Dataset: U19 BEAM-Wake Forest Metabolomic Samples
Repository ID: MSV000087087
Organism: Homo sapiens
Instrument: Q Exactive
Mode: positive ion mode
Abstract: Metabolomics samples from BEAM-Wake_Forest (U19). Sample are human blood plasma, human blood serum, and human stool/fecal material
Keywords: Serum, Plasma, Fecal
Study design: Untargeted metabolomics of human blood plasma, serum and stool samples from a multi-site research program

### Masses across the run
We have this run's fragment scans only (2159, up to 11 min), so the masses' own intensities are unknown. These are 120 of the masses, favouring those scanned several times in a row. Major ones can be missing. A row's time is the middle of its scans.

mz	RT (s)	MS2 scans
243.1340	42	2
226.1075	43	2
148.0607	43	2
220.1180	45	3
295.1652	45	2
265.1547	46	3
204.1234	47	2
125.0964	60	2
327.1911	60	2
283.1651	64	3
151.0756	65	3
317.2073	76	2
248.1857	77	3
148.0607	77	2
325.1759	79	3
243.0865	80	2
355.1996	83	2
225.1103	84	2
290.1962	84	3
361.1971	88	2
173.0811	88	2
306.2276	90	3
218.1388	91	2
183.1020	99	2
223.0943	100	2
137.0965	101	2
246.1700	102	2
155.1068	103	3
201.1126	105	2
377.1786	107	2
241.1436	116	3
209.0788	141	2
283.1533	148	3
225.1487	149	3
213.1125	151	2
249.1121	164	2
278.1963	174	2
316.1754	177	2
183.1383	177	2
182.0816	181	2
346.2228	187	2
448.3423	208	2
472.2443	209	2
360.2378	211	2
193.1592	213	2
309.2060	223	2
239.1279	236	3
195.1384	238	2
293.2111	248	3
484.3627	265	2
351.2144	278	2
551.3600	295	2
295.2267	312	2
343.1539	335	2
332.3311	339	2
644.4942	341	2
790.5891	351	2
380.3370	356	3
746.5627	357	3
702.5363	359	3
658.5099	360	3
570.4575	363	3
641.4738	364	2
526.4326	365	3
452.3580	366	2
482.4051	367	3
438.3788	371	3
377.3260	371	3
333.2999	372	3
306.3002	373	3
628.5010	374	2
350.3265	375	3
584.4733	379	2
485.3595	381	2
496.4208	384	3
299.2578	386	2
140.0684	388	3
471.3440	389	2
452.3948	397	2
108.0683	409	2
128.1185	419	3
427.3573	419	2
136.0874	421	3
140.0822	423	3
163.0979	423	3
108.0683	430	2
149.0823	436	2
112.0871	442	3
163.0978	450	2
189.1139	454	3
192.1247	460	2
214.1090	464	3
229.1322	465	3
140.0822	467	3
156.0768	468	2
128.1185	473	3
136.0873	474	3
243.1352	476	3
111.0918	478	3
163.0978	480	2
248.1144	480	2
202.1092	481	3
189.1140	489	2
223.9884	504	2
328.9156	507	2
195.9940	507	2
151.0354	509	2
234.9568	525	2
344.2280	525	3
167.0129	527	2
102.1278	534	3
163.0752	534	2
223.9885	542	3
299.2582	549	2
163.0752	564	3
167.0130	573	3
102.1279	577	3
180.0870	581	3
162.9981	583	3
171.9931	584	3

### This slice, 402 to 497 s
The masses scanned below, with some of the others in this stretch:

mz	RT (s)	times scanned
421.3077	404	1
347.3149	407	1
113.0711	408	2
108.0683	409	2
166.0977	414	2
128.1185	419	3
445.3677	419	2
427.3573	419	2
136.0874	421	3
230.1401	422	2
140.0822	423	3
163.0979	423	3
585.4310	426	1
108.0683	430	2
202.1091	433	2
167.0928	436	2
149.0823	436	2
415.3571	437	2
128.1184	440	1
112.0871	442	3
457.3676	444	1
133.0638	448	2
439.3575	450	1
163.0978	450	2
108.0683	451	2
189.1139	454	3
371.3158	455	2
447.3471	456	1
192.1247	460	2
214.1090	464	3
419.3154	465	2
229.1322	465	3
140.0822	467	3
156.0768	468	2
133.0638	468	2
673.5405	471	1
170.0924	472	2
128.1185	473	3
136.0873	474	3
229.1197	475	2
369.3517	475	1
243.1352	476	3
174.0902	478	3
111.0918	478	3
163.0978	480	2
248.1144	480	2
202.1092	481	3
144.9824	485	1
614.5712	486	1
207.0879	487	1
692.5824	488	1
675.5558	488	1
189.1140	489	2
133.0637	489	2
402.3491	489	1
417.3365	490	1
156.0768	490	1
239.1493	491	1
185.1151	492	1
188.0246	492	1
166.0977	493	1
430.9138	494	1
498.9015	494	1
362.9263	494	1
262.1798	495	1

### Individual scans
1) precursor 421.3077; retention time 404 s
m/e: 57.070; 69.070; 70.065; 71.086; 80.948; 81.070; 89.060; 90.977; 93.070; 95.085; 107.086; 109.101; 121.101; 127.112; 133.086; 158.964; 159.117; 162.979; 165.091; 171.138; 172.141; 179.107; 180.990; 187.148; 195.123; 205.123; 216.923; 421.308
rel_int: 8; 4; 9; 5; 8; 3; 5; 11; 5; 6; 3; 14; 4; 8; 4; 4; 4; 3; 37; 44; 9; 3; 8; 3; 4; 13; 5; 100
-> Small ions: 171.138 C10H19O2+, 159.117 C12H15+, 133.086 C6H13O3+, 127.112 C8H15O+, 121.101 C9H13+, 109.101 C8H13+, 107.086 C8H11+, 95.085 C7H11+, 93.070 C7H9+, 89.060 C4H9O2+, 81.070 C6H9+, 71.086 C5H11+, 70.065 C4H8N+, 69.070 C5H9+, 57.070 C4H9+. Possible markers: 70.065 (proline immonium).

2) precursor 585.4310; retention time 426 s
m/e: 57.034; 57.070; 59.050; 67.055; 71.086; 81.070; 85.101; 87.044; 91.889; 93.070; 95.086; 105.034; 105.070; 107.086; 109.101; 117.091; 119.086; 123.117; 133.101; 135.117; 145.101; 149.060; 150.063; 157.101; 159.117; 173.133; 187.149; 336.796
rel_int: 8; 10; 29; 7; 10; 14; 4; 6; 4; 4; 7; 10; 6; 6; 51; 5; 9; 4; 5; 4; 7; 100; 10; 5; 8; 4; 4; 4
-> C40H57O3+; most likely C40H56O3 as [M+H]+. No structure assigned. Likely class: Prenol lipids.
Peak formulas, by exact mass: m/z 159.117 C12H15+ | m/z 157.101 C12H13+ | m/z 149.060 C9H9O2+ | m/z 145.101 C11H13+ | m/z 135.117 C10H15+ | m/z 133.101 C10H13+ | m/z 119.086 C9H11+ | m/z 117.091 C6H13O2+ | m/z 109.101 C8H13+ | m/z 107.086 C8H11+ | m/z 105.070 C8H9+ | m/z 105.034 C7H5O+ | m/z 95.086 C7H11+ | m/z 87.044 C4H7O2+ | m/z 85.101 C6H13+ | m/z 81.070 C6H9+ | m/z 71.086 C5H11+ | m/z 67.055 C5H7+ | m/z 59.050 C3H7O+ | m/z 57.070 C4H9+ | m/z 57.034 C3H5O+
Chance of each structure for C40H56O3 [M+H]+: capsanthin, CC(C=CC=C(C)C=CC(=O)C1(C)CC(O)CC1(C)C)=CC=CC=C(C)C=CC=C(C)C=CC1=C(C)CC(O)CC1(C)C, p=0.27 | CC(=O)CCCC(C)(C)C(=O)C=CC(C)=CC=CC(C)=CC=CC=C(C)C=CC=C(C)C=CC12OC1(C)CCCC2(C)C, p=0.14 | Antheraxanthin, CC(C=CC=C(C)C=CC1=C(C)CC(O)CC1(C)C)=CC=CC=C(C)C=CC=C(C)C=CC12OC1(C)CC(O)CC2(C)C, p=0.06 | other, p=0.53

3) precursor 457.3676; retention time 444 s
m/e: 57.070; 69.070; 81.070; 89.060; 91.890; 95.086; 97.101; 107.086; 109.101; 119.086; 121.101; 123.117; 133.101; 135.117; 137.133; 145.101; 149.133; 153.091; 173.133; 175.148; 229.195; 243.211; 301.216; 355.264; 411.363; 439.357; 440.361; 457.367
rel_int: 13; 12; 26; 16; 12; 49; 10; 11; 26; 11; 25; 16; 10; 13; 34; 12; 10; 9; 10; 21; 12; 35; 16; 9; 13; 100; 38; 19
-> C30H49O3+; most likely C30H48O3 as [M+H]+. No structure assigned.
Peak formulas, by exact mass: m/z 457.367 C30H49O3+ precursor | m/z 439.357 C30H47O2+ (H2O lost) | m/z 411.363 C29H47O+ (CH2O2 lost) | m/z 355.264 C24H35O2+ | m/z 301.216 C20H29O2+ | m/z 243.211 C18H27+ | m/z 229.195 C17H25+ | m/z 175.148 C13H19+ | m/z 173.133 C13H17+ | m/z 153.091 C9H13O2+ | m/z 149.133 C11H17+ | m/z 145.101 C11H13+ | m/z 137.133 C10H17+ | m/z 135.117 C10H15+ | m/z 133.101 C10H13+ | m/z 123.117 C9H15+ | m/z 121.101 C9H13+ | m/z 119.086 C9H11+ | m/z 109.101 C8H13+ | m/z 107.086 C8H11+ | m/z 97.101 C7H13+ | m/z 95.086 C7H11+ | m/z 81.070 C6H9+ | m/z 69.070 C5H9+ | m/z 57.070 C4H9+

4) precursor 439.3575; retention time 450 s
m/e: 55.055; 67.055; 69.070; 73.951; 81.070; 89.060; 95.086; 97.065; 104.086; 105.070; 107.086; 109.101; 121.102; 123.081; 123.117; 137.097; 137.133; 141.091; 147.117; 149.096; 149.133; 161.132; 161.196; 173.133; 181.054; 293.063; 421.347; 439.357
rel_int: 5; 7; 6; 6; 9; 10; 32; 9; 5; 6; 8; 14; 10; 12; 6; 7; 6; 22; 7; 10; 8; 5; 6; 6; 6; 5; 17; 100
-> Composition C30H47O2+; not identified further.
Peak formulas, by exact mass: m/z 439.357 C30H47O2+ precursor | m/z 421.347 C30H45O+ (H2O lost) | m/z 173.133 C13H17+ | m/z 161.132 C12H17+ | m/z 149.133 C11H17+ | m/z 149.096 C10H13O+ | m/z 147.117 C11H15+ | m/z 141.091 C8H13O2+ | m/z 137.133 C10H17+ | m/z 137.097 C9H13O+ | m/z 123.117 C9H15+ | m/z 123.081 C8H11O+ | m/z 121.102 C9H13+ | m/z 109.101 C8H13+ | m/z 107.086 C8H11+ | m/z 105.070 C8H9+ | m/z 97.065 C6H9O+ | m/z 95.086 C7H11+ | m/z 81.070 C6H9+ | m/z 69.070 C5H9+ | m/z 67.055 C5H7+ | m/z 55.055 C4H7+

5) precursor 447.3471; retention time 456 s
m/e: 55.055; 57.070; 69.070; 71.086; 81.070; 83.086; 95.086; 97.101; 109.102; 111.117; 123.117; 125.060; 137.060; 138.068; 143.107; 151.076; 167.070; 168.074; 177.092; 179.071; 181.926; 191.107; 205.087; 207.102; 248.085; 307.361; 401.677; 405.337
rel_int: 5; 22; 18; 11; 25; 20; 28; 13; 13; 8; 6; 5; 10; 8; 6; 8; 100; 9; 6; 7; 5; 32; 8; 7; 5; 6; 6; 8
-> Composition C28H47O4+; not identified further.
Peak formulas, by exact mass: m/z 405.337 C26H45O3+ (C2H2O lost) | m/z 207.102 C12H15O3+ | m/z 205.087 C12H13O3+ | m/z 191.107 C12H15O2+ | m/z 179.071 C10H11O3+ | m/z 177.092 C11H13O2+ | m/z 167.070 C9H11O3+ | m/z 151.076 C9H11O2+ | m/z 143.107 C8H15O2+ | m/z 137.060 C8H9O2+ | m/z 125.060 C7H9O2+ | m/z 123.117 C9H15+ | m/z 111.117 C8H15+ | m/z 109.102 C8H13+ | m/z 97.101 C7H13+ | m/z 95.086 C7H11+ | m/z 83.086 C6H11+ | m/z 81.070 C6H9+ | m/z 71.086 C5H11+ | m/z 69.070 C5H9+ | m/z 57.070 C4H9+ | m/z 55.055 C4H7+

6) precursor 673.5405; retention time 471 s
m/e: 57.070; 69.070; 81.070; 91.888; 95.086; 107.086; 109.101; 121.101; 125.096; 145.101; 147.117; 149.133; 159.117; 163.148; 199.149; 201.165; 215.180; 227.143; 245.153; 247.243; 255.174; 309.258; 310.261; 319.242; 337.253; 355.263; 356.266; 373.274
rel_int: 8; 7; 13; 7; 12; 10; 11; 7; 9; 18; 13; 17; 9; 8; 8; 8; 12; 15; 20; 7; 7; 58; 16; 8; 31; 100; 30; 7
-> C42H73O6+; most likely C42H72O6 as [M+H]+. No structure assigned. Likely class: Steroids and steroid derivatives.
Peak formulas, by exact mass: m/z 373.274 C24H37O3+ | m/z 355.263 C24H35O2+ | m/z 337.253 C24H33O+ | m/z 319.242 C24H31+ | m/z 309.258 C23H33+ | m/z 255.174 C18H23O+ | m/z 247.243 C18H31+ | m/z 245.153 C16H21O2+ | m/z 227.143 C16H19O+ | m/z 215.180 C16H23+ | m/z 201.165 C15H21+ | m/z 199.149 C15H19+ | m/z 163.148 C12H19+ | m/z 159.117 C12H15+ | m/z 149.133 C11H17+ | m/z 147.117 C11H15+ | m/z 145.101 C11H13+ | m/z 125.096 C8H13O+ | m/z 121.101 C9H13+ | m/z 109.101 C8H13+ | m/z 107.086 C8H11+ | m/z 95.086 C7H11+ | m/z 81.070 C6H9+ | m/z 69.070 C5H9+ | m/z 57.070 C4H9+
Chance of each structure for C42H72O6 [M+H]+: CCCCCCC(O)CCCCCCCCCCC(=O)OC1CCC2(C)C(CCC3C2CC(=O)C2(C)C(C(C)CCC(=O)O)CCC32)C1 (in silico), p=0.09 | CCCCCCCCC=CCCCCCCCC(=O)OC1CCC2(C)C(C1)CC(O)C1C2CC(O)C2(C)C(C(C)CCC(=O)O)CCC12, p=0.07 | other, p=0.84

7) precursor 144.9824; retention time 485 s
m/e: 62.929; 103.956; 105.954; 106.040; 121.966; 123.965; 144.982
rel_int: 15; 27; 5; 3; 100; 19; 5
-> Reads as inorganic or metal-containing ion.

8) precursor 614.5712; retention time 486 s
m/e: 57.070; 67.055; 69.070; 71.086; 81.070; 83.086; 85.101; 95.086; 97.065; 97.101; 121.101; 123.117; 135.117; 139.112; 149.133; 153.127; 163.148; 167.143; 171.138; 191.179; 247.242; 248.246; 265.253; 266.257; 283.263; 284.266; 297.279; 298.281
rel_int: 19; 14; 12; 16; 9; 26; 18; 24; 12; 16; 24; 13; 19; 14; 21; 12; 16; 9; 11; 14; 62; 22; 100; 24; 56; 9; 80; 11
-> Tentatively (18-methoxy-18-oxooctadecan-7-yl) 12-hydroxyoctadecanoate, CCCCCCC(O)CCCCCCCCCCC(=O)OC(CCCCCC)CCCCCCCCCCC(=O)OC or a related isomer (C37H72O5, [M+NH4]+). Likely class: Fatty Acyls.
Peak formulas, by exact mass: m/z 297.279 C19H37O2+ | m/z 283.263 C18H35O2+ | m/z 265.253 C18H33O+ | m/z 247.242 C18H31+ | m/z 191.179 C14H23+ | m/z 171.138 C10H19O2+ | m/z 167.143 C11H19O+ | m/z 163.148 C12H19+ | m/z 153.127 C10H17O+ | m/z 149.133 C11H17+ | m/z 139.112 C9H15O+ | m/z 135.117 C10H15+ | m/z 123.117 C9H15+ | m/z 121.101 C9H13+ | m/z 97.101 C7H13+ | m/z 97.065 C6H9O+ | m/z 95.086 C7H11+ | m/z 85.101 C6H13+ | m/z 83.086 C6H11+ | m/z 81.070 C6H9+ | m/z 71.086 C5H11+ | m/z 69.070 C5H9+ | m/z 67.055 C5H7+ | m/z 57.070 C4H9+
Chance of each structure for C37H72O5 [M+NH4]+: (18-methoxy-18-oxooctadecan-7-yl) 12-hydroxyoctadecanoate, CCCCCCC(O)CCCCCCCCCCC(=O)OC(CCCCCC)CCCCCCCCCCC(=O)OC, p=0.20 | other, p=0.80

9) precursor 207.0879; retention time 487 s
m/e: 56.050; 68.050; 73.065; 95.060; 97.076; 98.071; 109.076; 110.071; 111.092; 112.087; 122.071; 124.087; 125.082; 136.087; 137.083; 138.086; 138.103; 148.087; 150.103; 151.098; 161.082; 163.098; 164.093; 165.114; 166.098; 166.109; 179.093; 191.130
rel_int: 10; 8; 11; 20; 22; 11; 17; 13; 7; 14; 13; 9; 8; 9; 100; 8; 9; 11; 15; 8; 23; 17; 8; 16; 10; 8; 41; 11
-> C9H11N4O2+; most likely C9H10N4O2 as [M+H]+. No structure assigned.
Peak formulas, by exact mass: m/z 179.093 C8H11N4O+ (CO lost) | m/z 163.098 C8H11N4+ (CO2 lost) | m/z 161.082 C8H9N4+ (CH2O2 lost) | m/z 151.098 C7H11N4+ (C2O2 lost) | m/z 148.087 C8H10N3+ (CHNO2 lost) | m/z 137.083 C6H9N4+ (C3H2O2 lost) | m/z 136.087 C7H10N3+ (C2HNO2 lost) | m/z 125.082 C5H9N4+ (C4H2O2 lost) | m/z 124.087 C6H10N3+ (C3HNO2 lost) | m/z 122.071 C6H8N3+ (C3H3NO2 lost) | m/z 111.092 C6H11N2+ (C3N2O2 lost) | m/z 110.071 C5H8N3+ (C4H3NO2 lost) | m/z 109.076 C6H9N2+ (C3H2N2O2 lost) | m/z 98.071 C4H8N3+ | m/z 97.076 C5H9N2+ | m/z 95.060 C5H7N2+ | m/z 68.050 C4H6N+ | m/z 56.050 C3H6N+

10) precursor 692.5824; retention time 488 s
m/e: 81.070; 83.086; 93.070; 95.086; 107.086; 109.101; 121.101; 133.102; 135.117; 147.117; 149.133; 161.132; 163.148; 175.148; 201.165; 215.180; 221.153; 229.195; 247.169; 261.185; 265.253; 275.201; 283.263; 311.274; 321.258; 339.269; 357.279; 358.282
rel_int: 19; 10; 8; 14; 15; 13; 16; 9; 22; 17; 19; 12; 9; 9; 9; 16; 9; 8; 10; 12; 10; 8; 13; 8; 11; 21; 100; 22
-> C42H78NO6+; most likely C42H74O6 as [M+NH4]+. No structure assigned.
Peak formulas, by exact mass: m/z 357.279 C24H37O2+ | m/z 339.269 C24H35O+ | m/z 321.258 C24H33+ | m/z 311.274 C23H35+ | m/z 283.263 C18H35O2+ | m/z 275.201 C18H27O2+ | m/z 265.253 C18H33O+ | m/z 261.185 C17H25O2+ | m/z 247.169 C16H23O2+ | m/z 229.195 C17H25+ | m/z 221.153 C14H21O2+ | m/z 215.180 C16H23+ | m/z 201.165 C15H21+ | m/z 175.148 C13H19+ | m/z 163.148 C12H19+ | m/z 161.132 C12H17+ | m/z 149.133 C11H17+ | m/z 147.117 C11H15+ | m/z 135.117 C10H15+ | m/z 133.102 C10H13+ | m/z 121.101 C9H13+ | m/z 109.101 C8H13+ | m/z 107.086 C8H11+ | m/z 95.086 C7H11+ | m/z 93.070 C7H9+ | m/z 83.086 C6H11+ | m/z 81.070 C6H9+
Chance of each structure for C42H74O6 [M+NH4]+: CCCCCCC(O)CCCCCCCCCCC(=O)OC1CCC2(C)C(C1)CC(O)C1C2CCC2(C)C(C(C)CCC(=O)O)CCC12 (in silico), p=0.05 | CCCCCCC(O)CCCCCCCCCCC(=O)OC1CCC2(C)C(CCC3C2CC(O)C2(C)C(C(C)CCC(=O)O)CCC32)C1 (in silico), p=0.05 | other, p=0.90

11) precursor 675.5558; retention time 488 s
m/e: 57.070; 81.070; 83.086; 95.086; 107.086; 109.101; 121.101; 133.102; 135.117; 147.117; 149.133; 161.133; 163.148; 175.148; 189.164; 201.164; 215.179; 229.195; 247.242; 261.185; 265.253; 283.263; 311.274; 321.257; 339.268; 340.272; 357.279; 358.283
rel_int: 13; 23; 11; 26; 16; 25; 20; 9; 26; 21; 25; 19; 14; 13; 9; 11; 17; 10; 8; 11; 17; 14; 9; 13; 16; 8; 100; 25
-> Comes out with scan 10, and the two masses fit one molecule, C42H74O6, as [M+NH4]+ there and [M+H]+ here. So this ion is probably C42H75O6+.
Peak formulas, by exact mass: m/z 357.279 C24H37O2+ | m/z 339.268 C24H35O+ | m/z 321.257 C24H33+ | m/z 311.274 C23H35+ | m/z 283.263 C18H35O2+ | m/z 265.253 C18H33O+ | m/z 261.185 C17H25O2+ | m/z 247.242 C18H31+ | m/z 229.195 C17H25+ | m/z 215.179 C16H23+ | m/z 201.164 C15H21+ | m/z 189.164 C14H21+ | m/z 175.148 C13H19+ | m/z 163.148 C12H19+ | m/z 161.133 C12H17+ | m/z 149.133 C11H17+ | m/z 147.117 C11H15+ | m/z 135.117 C10H15+ | m/z 133.102 C10H13+ | m/z 121.101 C9H13+ | m/z 109.101 C8H13+ | m/z 107.086 C8H11+ | m/z 95.086 C7H11+ | m/z 83.086 C6H11+ | m/z 81.070 C6H9+ | m/z 57.070 C4H9+

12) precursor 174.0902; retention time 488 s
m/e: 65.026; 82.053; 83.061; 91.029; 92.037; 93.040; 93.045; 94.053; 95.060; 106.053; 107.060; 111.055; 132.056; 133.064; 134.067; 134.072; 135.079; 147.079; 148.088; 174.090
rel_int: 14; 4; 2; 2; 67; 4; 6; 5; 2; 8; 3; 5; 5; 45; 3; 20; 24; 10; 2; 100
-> Mass differences fit HCN to 147.079. Small ions: 134.072 C7H8N3+, 132.056 C7H6N3+.

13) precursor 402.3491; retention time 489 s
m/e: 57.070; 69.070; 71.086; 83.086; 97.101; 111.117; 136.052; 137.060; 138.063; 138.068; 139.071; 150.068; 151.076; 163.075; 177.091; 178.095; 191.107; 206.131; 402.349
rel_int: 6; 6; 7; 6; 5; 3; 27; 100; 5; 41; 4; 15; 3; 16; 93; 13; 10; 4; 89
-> Small ions: 137.060 C8H9O2+, 83.086 C6H11+, 71.086 C5H11+, 69.070 C5H9+, 57.070 C4H9+.

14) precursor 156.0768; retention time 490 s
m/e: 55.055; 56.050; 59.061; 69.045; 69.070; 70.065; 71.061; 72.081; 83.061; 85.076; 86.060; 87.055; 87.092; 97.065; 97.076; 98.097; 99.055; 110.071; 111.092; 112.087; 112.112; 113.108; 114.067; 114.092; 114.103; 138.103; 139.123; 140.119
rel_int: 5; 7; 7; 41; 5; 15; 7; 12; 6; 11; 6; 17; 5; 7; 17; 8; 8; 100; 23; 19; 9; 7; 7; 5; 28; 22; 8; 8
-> [M+H]+ of C6H9N3O2; best candidate, uncertain: histidine, NC(Cc1c[nH]cn1)C(=O)O.
Peak formulas, by exact mass: m/z 114.067 C4H8N3O+ (C2H2O lost) | m/z 112.087 C5H10N3+ (CO2 lost) | m/z 110.071 C5H8N3+ (CH2O2 lost) | m/z 99.055 C4H7N2O+ (C2H3NO lost) | m/z 97.076 C5H9N2+ (CHNO2 lost) | m/z 87.055 C3H7N2O+ (C3H3NO lost) | m/z 86.060 C4H8NO+ (C2H2N2O lost) | m/z 85.076 C4H9N2+ (C2HNO2 lost) | m/z 83.061 C4H7N2+ (C2H3NO2 lost) | m/z 72.081 C4H10N+ (C2N2O2 lost) | m/z 71.061 C3H7N2+ (C3H3NO2 lost) | m/z 70.065 C4H8N+ (C2H2N2O2 lost) | m/z 69.070 C5H9+ (CHN3O2 lost) | m/z 69.045 C3H5N2+ (C3H5NO2 lost) | m/z 59.061 C2H7N2+ (C4H3NO2 lost) | m/z 56.050 C3H6N+ | m/z 55.055 C4H7+
Chance of each structure for C6H9N3O2 [M+H]+: histidine, NC(Cc1c[nH]cn1)C(=O)O, p=0.62 | other, p=0.38

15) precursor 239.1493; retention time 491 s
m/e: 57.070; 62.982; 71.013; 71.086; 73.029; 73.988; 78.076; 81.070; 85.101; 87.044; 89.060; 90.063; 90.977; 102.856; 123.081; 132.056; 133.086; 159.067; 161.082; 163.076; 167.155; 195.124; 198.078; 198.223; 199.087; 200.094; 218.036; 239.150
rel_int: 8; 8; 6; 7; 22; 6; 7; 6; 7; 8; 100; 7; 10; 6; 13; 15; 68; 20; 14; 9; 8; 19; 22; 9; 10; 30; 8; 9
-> C10H23O6+; most likely C10H22O6 as [M+H]+. No structure assigned.
Peak formulas, by exact mass: m/z 239.150 C10H23O6+ precursor | m/z 195.124 C8H19O5+ (C2H4O lost) | m/z 133.086 C6H13O3+ | m/z 123.081 C8H11O+ | m/z 89.060 C4H9O2+ | m/z 87.044 C4H7O2+ | m/z 85.101 C6H13+ | m/z 81.070 C6H9+ | m/z 73.029 C3H5O2+ | m/z 71.086 C5H11+ | m/z 71.013 C3H3O2+ | m/z 57.070 C4H9+
Chance of each structure for C10H22O6 [M+H]+: pentaethylene glycol, OCCOCCOCCOCCOCCO, p=0.43 | other, p=0.57

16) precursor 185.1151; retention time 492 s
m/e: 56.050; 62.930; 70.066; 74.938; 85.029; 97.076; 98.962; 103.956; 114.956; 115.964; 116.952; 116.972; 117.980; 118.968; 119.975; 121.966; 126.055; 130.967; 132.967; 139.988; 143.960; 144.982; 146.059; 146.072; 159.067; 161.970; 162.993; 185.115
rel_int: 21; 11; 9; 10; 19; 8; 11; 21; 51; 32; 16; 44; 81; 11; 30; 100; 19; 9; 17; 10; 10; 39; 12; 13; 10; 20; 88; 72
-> Small ions: 126.055 C6H8NO2+.

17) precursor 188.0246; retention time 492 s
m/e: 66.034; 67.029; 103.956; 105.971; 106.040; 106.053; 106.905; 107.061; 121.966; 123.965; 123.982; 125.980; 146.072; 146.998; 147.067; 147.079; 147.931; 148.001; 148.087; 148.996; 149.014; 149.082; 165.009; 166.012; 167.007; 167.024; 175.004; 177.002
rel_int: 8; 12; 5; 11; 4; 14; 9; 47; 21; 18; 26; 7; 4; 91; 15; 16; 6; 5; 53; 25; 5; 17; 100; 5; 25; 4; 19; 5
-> Reads as iron adduct ion (FeC5H12N2O2+).

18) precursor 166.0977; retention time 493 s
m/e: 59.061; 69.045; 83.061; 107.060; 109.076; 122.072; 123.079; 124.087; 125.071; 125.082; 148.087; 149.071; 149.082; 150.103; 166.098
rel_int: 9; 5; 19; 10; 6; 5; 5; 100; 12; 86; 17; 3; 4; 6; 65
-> C8H12N3O+; most likely C8H11N3O as [M+H]+. No structure assigned.
Peak formulas, by exact mass: m/z 166.098 C8H12N3O+ precursor | m/z 148.087 C8H10N3+ (H2O lost) | m/z 125.071 C6H9N2O+ (C2H3N lost) | m/z 124.087 C6H10N3+ (C2H2O lost) | m/z 122.072 C6H8N3+ (C2H4O lost) | m/z 109.076 C6H9N2+ (C2H3NO lost) | m/z 107.060 C6H7N2+ (C2H5NO lost) | m/z 83.061 C4H7N2+ (C4H5NO lost) | m/z 69.045 C3H5N2+ (C5H7NO lost) | m/z 59.061 C2H7N2+
Chance of each structure for C8H11N3O [M+H]+: N-(2,5-dimethylpyrimidin-4-yl)acetamide, CC(=O)Nc1nc(C)ncc1C (in silico), p=0.09 | CC(=O)Nc1cnc(C)nc1C (in silico), p=0.04 | CC(=O)Nc1nc(C)cnc1C (in silico), p=0.04 | other, p=0.83

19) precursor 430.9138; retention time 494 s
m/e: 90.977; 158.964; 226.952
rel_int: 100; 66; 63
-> Reads as salt cluster ion.

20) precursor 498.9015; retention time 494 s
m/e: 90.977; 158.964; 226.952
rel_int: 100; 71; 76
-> Reads as salt cluster ion.

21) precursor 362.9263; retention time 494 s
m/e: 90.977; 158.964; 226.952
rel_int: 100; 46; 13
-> Reads as salt cluster ion.

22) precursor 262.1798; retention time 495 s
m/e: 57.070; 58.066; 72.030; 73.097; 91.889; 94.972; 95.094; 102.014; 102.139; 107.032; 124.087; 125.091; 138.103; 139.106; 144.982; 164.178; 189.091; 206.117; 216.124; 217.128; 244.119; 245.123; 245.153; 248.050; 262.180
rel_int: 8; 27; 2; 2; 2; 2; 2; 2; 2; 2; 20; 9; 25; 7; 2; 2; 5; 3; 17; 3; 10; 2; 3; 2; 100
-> Composition C16H24NO2+; not identified further. A better scan would help confirm this.

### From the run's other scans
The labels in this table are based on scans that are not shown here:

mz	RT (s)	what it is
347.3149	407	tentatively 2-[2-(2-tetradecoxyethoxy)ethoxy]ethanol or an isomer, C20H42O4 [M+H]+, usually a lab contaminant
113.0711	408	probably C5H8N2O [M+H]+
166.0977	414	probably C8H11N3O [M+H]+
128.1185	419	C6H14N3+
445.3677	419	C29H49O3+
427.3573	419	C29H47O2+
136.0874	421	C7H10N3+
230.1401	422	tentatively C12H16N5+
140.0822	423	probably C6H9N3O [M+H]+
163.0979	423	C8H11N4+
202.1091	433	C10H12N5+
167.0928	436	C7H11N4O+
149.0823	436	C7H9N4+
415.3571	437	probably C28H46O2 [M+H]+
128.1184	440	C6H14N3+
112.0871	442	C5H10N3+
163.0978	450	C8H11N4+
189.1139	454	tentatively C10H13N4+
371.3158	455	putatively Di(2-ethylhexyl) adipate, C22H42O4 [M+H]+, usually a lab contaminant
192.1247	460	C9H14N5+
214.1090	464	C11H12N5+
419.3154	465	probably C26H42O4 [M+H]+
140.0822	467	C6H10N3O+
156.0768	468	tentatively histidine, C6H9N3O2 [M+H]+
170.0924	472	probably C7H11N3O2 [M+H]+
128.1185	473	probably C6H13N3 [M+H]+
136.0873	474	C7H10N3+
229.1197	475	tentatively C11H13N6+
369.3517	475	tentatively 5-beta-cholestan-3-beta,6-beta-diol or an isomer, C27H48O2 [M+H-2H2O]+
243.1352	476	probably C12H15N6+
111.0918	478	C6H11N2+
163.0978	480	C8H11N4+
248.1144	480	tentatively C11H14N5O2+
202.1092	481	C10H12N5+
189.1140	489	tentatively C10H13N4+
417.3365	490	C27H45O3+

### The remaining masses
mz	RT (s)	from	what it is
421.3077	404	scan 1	unlabelled
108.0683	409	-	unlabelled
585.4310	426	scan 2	probably C40H56O3 [M+H]+
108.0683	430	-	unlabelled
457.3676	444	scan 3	probably C30H48O3 [M+H]+
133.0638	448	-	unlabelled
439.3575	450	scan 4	C30H47O2+
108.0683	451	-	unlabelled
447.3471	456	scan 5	C28H47O4+
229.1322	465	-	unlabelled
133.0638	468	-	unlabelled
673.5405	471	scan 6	probably C42H72O6 [M+H]+
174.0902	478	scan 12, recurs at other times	unlabelled (perhaps background, or a peak's tail)
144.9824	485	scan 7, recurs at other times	probably an inorganic or metal-containing ion (perhaps background, or a peak's tail)
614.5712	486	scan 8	tentatively (18-methoxy-18-oxooctadecan-7-yl) 12-hydroxyoctadecanoate or an isomer, C37H72O5 [M+NH4]+
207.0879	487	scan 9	probably C9H10N4O2 [M+H]+
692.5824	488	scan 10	probably C42H74O6 [M+NH4]+
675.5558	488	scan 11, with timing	probably [M+H]+ of the molecule that gives 692.5824 (C42H74O6)
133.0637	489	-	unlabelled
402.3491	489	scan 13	unlabelled
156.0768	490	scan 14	tentatively histidine, C6H9N3O2 [M+H]+
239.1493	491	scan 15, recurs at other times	probably C10H22O6 [M+H]+ (perhaps background, or a peak's tail)
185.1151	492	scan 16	unlabelled
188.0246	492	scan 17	probably an iron adduct ion
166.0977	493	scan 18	probably C8H11N3O [M+H]+
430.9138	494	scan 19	probably a salt cluster ion
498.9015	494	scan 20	probably a salt cluster ion
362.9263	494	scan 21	probably a salt cluster ion
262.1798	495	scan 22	probably C16H24NO2+

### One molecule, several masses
- At 488 s, 2 masses probably come from one molecule, C42H74O6: 692.5824 [M+NH4]+ and 675.5558 [M+H]+.